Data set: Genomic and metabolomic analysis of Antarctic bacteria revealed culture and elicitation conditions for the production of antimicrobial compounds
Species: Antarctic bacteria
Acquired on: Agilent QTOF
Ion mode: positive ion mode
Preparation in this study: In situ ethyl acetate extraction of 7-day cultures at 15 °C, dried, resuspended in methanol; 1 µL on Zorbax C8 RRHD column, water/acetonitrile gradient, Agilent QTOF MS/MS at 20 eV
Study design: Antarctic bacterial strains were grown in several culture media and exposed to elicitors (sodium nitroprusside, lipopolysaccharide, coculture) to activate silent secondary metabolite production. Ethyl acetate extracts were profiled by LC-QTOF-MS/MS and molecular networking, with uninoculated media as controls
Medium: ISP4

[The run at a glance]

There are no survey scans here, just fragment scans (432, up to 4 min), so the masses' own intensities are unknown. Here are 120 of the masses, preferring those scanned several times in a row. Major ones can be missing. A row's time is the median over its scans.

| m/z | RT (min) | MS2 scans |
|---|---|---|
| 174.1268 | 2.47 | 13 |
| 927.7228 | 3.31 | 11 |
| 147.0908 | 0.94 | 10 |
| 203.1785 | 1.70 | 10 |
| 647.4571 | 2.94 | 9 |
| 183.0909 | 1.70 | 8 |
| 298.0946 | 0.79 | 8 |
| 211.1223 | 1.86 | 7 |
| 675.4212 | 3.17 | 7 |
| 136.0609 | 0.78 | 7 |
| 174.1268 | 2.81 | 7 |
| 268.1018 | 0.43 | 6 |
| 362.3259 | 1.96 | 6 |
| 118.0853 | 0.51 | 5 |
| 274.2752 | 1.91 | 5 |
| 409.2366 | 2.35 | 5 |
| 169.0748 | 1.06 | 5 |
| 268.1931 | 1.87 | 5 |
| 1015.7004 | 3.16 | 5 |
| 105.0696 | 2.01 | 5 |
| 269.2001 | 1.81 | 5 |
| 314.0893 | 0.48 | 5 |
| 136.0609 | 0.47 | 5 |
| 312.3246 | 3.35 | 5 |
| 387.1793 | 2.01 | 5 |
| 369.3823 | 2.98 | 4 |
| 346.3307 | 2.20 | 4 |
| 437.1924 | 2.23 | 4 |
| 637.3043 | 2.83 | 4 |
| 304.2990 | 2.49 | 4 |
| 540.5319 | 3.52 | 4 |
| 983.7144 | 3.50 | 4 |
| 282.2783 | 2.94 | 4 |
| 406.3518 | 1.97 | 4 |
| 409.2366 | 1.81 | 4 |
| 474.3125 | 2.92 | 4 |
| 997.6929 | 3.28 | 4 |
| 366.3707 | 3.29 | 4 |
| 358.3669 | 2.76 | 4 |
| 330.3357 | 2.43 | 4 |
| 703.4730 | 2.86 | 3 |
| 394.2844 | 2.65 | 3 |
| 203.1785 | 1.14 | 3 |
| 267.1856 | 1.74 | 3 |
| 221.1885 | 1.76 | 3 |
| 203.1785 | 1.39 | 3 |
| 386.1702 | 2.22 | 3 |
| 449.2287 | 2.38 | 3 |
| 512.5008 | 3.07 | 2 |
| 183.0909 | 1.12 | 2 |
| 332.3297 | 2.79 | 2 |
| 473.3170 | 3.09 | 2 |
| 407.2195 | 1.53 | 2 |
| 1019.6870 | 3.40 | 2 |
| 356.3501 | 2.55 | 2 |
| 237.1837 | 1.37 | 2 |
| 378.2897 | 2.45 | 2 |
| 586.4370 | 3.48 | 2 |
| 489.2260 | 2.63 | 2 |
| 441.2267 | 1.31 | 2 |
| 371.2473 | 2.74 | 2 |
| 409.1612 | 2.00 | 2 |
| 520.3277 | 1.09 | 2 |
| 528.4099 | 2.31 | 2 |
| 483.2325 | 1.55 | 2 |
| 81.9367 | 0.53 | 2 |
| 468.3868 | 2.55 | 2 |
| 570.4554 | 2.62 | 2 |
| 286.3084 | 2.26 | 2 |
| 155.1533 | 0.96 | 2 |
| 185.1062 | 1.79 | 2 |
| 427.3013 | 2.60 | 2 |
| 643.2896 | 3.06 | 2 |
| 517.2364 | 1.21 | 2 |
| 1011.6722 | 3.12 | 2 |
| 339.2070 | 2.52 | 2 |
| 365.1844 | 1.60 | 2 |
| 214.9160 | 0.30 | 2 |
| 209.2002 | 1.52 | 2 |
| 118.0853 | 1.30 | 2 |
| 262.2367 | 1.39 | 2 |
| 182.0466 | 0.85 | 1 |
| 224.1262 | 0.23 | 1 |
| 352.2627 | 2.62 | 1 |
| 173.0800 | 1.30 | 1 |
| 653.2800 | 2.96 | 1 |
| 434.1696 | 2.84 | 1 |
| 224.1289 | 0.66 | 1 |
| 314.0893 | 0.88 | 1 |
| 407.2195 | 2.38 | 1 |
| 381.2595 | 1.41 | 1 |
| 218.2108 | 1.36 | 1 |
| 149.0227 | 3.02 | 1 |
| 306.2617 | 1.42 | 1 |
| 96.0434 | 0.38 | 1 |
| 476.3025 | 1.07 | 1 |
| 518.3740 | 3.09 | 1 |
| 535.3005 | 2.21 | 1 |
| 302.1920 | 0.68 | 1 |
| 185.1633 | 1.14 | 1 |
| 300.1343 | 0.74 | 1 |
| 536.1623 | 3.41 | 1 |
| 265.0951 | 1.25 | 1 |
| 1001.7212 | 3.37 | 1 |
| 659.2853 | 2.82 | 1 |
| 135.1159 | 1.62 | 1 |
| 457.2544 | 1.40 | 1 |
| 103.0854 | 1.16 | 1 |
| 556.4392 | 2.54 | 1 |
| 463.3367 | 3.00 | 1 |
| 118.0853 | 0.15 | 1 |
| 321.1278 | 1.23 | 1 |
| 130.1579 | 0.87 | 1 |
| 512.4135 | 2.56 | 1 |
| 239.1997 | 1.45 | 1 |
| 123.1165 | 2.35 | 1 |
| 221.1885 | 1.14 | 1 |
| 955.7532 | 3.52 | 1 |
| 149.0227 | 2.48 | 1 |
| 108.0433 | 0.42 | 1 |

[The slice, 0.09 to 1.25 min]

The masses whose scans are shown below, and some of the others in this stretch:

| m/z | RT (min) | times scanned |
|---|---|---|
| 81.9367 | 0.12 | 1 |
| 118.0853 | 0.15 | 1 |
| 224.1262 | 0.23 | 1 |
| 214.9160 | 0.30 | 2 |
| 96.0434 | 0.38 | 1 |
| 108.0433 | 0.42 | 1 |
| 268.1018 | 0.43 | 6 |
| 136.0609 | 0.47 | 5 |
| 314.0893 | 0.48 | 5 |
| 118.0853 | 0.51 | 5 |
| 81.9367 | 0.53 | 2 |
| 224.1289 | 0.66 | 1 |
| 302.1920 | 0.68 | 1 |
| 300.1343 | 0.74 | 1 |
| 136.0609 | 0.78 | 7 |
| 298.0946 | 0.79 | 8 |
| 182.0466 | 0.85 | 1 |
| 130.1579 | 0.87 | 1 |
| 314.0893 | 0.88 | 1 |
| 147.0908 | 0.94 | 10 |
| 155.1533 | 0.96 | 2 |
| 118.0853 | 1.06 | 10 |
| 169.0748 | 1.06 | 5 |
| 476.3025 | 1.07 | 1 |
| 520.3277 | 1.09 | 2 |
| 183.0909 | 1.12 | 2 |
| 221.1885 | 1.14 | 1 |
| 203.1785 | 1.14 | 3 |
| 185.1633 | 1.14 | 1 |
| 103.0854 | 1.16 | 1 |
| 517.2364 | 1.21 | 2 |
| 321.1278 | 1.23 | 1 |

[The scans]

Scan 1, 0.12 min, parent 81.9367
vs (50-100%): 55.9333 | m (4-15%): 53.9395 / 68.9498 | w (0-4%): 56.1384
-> Likely inorganic or metal-containing ion. A better scan would help confirm this.

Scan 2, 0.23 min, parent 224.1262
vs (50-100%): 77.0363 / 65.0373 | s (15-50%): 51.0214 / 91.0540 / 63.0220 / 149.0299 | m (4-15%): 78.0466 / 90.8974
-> The ion is C12H18NO3+. A better scan would help confirm this.
Peak assignments: 51.0214 C4H3+; 63.0220 C5H3+; 65.0373 C5H5+; 91.0540 C7H7+

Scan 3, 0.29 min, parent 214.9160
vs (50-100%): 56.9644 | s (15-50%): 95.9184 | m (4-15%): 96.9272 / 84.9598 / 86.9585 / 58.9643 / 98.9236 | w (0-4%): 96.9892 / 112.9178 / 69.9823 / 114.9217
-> Likely inorganic or metal-containing ion.

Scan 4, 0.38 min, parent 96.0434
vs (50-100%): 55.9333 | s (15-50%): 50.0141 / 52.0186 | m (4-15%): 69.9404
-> Ion formula probably C5H6NO+. Some main peaks are unassigned, so the spectrum may be mixed.

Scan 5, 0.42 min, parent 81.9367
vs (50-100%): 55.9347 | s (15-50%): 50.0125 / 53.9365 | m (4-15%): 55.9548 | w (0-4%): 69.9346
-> Likely inorganic or metal-containing ion.

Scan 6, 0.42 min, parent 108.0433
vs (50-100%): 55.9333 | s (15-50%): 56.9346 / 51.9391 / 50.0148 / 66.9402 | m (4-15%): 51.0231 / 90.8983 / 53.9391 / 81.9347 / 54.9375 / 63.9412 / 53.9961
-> The ion is C6H6NO+. A better scan would help confirm this. Some main peaks are unassigned, so the spectrum may be mixed.

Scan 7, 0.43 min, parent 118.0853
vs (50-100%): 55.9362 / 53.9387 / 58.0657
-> Ion formula probably C5H12NO2+. Some main peaks are unassigned, so the spectrum may be mixed.

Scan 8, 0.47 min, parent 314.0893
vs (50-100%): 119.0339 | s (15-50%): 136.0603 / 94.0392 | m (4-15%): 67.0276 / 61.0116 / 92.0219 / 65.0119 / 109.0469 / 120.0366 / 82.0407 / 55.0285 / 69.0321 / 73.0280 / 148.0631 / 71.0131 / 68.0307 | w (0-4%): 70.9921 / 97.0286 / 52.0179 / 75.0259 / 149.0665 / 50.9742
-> Likely formula C11H15N5O4S ([M+H]+, ion C11H16N5O4S+).
Peak assignments: 55.0285 C2H3N2+; 61.0116 C2H5S+; 65.0119 C3HN2+; 67.0276 C3H3N2+; 71.0131 C3H3O2+; 73.0280 C3H5O2+; 82.0407 C3H4N3+; 94.0392 C4H4N3+
Possible structures for C11H15N5O4S [M+H]+ (probability): 5'-Deoxy-5'-(methylsulfinyl)adenosine, C[S+]([O-])CC1OC(n2cnc3c(N)ncnc32)C(O)C1O 0.21; other 0.79

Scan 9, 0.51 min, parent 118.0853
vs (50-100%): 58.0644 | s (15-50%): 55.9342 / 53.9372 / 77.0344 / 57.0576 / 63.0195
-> Ion formula probably C5H12NO2+. Likely class: Carboxylic acids and derivatives.
Peak assignments: 58.0644 C3H8N+ (loss of C2H4O2)

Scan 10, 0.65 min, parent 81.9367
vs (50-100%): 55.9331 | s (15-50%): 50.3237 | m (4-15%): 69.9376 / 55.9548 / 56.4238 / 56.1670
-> Likely inorganic or metal-containing ion.

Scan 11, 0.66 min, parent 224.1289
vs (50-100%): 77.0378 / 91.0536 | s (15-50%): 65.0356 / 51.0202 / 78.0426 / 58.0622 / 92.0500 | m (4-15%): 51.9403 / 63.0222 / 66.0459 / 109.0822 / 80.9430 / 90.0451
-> The ion is C12H18NO3+. A better scan would help confirm this.
Peak assignments: 63.0222 C5H3+; 77.0378 C6H5+; 91.0536 C7H7+; 92.0500 C6H6N+

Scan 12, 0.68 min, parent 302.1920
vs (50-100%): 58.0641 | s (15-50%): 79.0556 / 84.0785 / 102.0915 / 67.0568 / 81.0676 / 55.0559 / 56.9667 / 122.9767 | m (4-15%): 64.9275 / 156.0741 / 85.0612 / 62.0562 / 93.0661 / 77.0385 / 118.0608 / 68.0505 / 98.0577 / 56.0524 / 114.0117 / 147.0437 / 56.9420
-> Ion formula probably C15H28NO5+. A better scan would help confirm this.

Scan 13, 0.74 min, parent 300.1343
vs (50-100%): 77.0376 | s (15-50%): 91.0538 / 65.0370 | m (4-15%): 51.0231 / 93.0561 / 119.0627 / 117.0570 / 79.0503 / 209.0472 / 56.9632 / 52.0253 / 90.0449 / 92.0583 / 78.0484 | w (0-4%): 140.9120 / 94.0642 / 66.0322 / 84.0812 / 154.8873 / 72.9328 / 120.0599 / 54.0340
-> Likely formula C16H17N3O3 ([M+H]+, ion C16H18N3O3+).
Peak assignments: 51.0231 C4H3+; 65.0370 C5H5+; 77.0376 C6H5+; 91.0538 C7H7+

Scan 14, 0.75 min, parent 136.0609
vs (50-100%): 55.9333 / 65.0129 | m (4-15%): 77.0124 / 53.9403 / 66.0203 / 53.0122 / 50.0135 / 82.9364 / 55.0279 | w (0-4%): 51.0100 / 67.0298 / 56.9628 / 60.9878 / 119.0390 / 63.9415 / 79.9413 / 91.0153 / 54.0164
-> Ion formula probably C5H6N5+. Some main peaks are unassigned, so the spectrum may be mixed.

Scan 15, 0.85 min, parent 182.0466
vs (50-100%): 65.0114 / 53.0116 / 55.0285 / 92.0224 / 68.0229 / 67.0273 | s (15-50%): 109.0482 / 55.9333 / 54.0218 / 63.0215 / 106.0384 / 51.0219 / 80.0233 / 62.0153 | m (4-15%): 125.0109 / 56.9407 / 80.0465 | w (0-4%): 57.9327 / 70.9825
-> Small ions: 68.0229 C2H2N3+, 67.0273 C3H3N2+, 55.0285 C2H3N2+.

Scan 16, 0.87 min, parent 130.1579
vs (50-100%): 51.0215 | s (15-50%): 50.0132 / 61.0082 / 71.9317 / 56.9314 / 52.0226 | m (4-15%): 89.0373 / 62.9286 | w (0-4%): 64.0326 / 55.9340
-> Ion formula probably C8H20N+. A better scan would help confirm this.

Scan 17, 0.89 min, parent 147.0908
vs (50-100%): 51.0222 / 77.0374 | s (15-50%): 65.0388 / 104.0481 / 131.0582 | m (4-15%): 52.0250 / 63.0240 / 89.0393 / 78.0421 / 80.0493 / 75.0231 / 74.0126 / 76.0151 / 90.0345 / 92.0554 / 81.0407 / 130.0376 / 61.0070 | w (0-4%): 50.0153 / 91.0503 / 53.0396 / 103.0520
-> Likely Dimethylbenzimidazole, Cc1cc2nc[nH]c2cc1C (C9H10N2, [M+H]+).
Peak assignments: 51.0222 C4H3+ (loss of C5H8N2); 63.0240 C5H3+ (loss of C4H8N2); 65.0388 C5H5+ (loss of C4H6N2); 77.0374 C6H5+ phenyl; 80.0493 C5H6N+ (loss of C4H5N); 89.0393 C7H5+ (loss of C2H6N2); 90.0345 C6H4N+ (loss of C3H7N); 104.0481 C7H6N+ (loss of C2H5N)
Possible structures for C9H10N2 [M+H]+ (probability): Dimethylbenzimidazole, Cc1cc2nc[nH]c2cc1C 0.72; other 0.28

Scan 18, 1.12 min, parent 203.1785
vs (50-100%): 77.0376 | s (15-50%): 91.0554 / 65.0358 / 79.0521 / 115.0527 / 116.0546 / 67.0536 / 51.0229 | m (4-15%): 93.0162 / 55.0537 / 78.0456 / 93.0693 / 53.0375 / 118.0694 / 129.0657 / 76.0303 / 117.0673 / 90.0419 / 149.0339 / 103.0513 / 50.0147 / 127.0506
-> The ion is C15H23+.
Peak assignments: 51.0229 C4H3+; 53.0375 C4H5+; 55.0537 C4H7+; 67.0536 C5H7+; 77.0376 C6H5+; 91.0554 C7H7+; 93.0693 C7H9+

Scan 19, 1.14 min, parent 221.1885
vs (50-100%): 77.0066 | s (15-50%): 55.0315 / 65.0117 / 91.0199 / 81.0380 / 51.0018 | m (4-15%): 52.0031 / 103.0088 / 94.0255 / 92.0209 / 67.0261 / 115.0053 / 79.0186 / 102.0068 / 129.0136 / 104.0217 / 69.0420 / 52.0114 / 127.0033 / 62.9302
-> Ion formula probably C15H25O+. Another ion of the same compound would help confirm this. Some main peaks are unassigned, so the spectrum may be mixed.

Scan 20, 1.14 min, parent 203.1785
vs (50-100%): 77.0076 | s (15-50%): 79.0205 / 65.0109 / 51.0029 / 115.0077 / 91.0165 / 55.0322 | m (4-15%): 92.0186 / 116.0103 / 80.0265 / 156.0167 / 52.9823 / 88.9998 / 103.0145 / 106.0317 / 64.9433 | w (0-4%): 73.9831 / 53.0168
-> The ion is C15H23+. A better scan would help confirm this. Some main peaks are unassigned, so the spectrum may be mixed.

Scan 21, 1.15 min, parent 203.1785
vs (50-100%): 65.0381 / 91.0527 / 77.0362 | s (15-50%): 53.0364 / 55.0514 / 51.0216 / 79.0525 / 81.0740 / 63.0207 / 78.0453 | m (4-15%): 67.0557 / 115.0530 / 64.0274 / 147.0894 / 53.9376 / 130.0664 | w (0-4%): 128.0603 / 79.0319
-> The ion is C15H23+. A better scan would help confirm this.
Peak assignments: 51.0216 C4H3+; 65.0381 C5H5+; 79.0525 C6H7+; 91.0527 C7H7+

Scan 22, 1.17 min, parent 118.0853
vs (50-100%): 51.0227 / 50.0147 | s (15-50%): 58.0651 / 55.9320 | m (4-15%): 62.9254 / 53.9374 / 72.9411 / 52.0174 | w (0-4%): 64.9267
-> Ion formula probably C5H12NO2+.
Peak assignments: 51.0227 C4H3+; 58.0651 C3H8N+ (loss of C2H4O2)

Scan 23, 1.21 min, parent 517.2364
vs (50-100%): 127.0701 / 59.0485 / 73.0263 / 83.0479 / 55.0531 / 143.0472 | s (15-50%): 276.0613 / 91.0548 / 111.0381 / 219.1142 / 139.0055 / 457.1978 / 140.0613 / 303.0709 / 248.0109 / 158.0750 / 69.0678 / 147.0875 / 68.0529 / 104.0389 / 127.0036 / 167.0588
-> Small ions: 91.0548 C7H7+, 59.0485 C3H7O+, 55.0531 C4H7+.

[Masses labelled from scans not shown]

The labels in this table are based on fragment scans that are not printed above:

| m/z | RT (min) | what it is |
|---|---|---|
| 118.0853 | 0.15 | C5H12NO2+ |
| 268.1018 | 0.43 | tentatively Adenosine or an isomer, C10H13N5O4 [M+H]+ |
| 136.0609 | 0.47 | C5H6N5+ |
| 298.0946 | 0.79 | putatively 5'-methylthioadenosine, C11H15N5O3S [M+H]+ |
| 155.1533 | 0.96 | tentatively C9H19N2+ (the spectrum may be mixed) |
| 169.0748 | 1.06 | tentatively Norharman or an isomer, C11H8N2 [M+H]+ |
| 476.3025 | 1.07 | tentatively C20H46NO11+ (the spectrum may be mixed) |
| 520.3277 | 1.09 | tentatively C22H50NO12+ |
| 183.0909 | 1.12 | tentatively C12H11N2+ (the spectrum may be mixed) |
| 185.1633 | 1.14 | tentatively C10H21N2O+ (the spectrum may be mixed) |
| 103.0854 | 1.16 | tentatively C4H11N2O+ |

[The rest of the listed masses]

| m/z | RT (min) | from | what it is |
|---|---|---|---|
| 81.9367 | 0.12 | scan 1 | probably an inorganic or metal-containing ion |
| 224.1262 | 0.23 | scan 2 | probably C12H18NO3+ |
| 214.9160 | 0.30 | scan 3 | probably an inorganic or metal-containing ion |
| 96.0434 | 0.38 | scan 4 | tentatively C5H6NO+ (the spectrum may be mixed) |
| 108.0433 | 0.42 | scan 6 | probably C6H6NO+ (the spectrum may be mixed) |
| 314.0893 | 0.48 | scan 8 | probably C11H15N5O4S [M+H]+ |
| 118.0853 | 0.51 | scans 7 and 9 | tentatively C5H12NO2+ (the spectrum may be mixed) |
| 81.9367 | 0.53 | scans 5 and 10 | probably an inorganic or metal-containing ion |
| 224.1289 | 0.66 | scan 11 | probably C12H18NO3+ |
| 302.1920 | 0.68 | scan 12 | tentatively C15H28NO5+ |
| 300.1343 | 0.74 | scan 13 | probably C16H17N3O3 [M+H]+ |
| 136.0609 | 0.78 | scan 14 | tentatively C5H6N5+ (the spectrum may be mixed) |
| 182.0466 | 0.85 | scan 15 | no label |
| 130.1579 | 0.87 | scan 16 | tentatively C8H20N+ |
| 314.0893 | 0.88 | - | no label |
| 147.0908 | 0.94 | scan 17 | likely Dimethylbenzimidazole, C9H10N2 [M+H]+ |
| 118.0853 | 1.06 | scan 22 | tentatively C5H12NO2+ |
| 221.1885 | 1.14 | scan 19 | tentatively C15H25O+ (the spectrum may be mixed) |
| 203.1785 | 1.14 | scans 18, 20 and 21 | C15H23+ |
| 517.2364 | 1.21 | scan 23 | no label |
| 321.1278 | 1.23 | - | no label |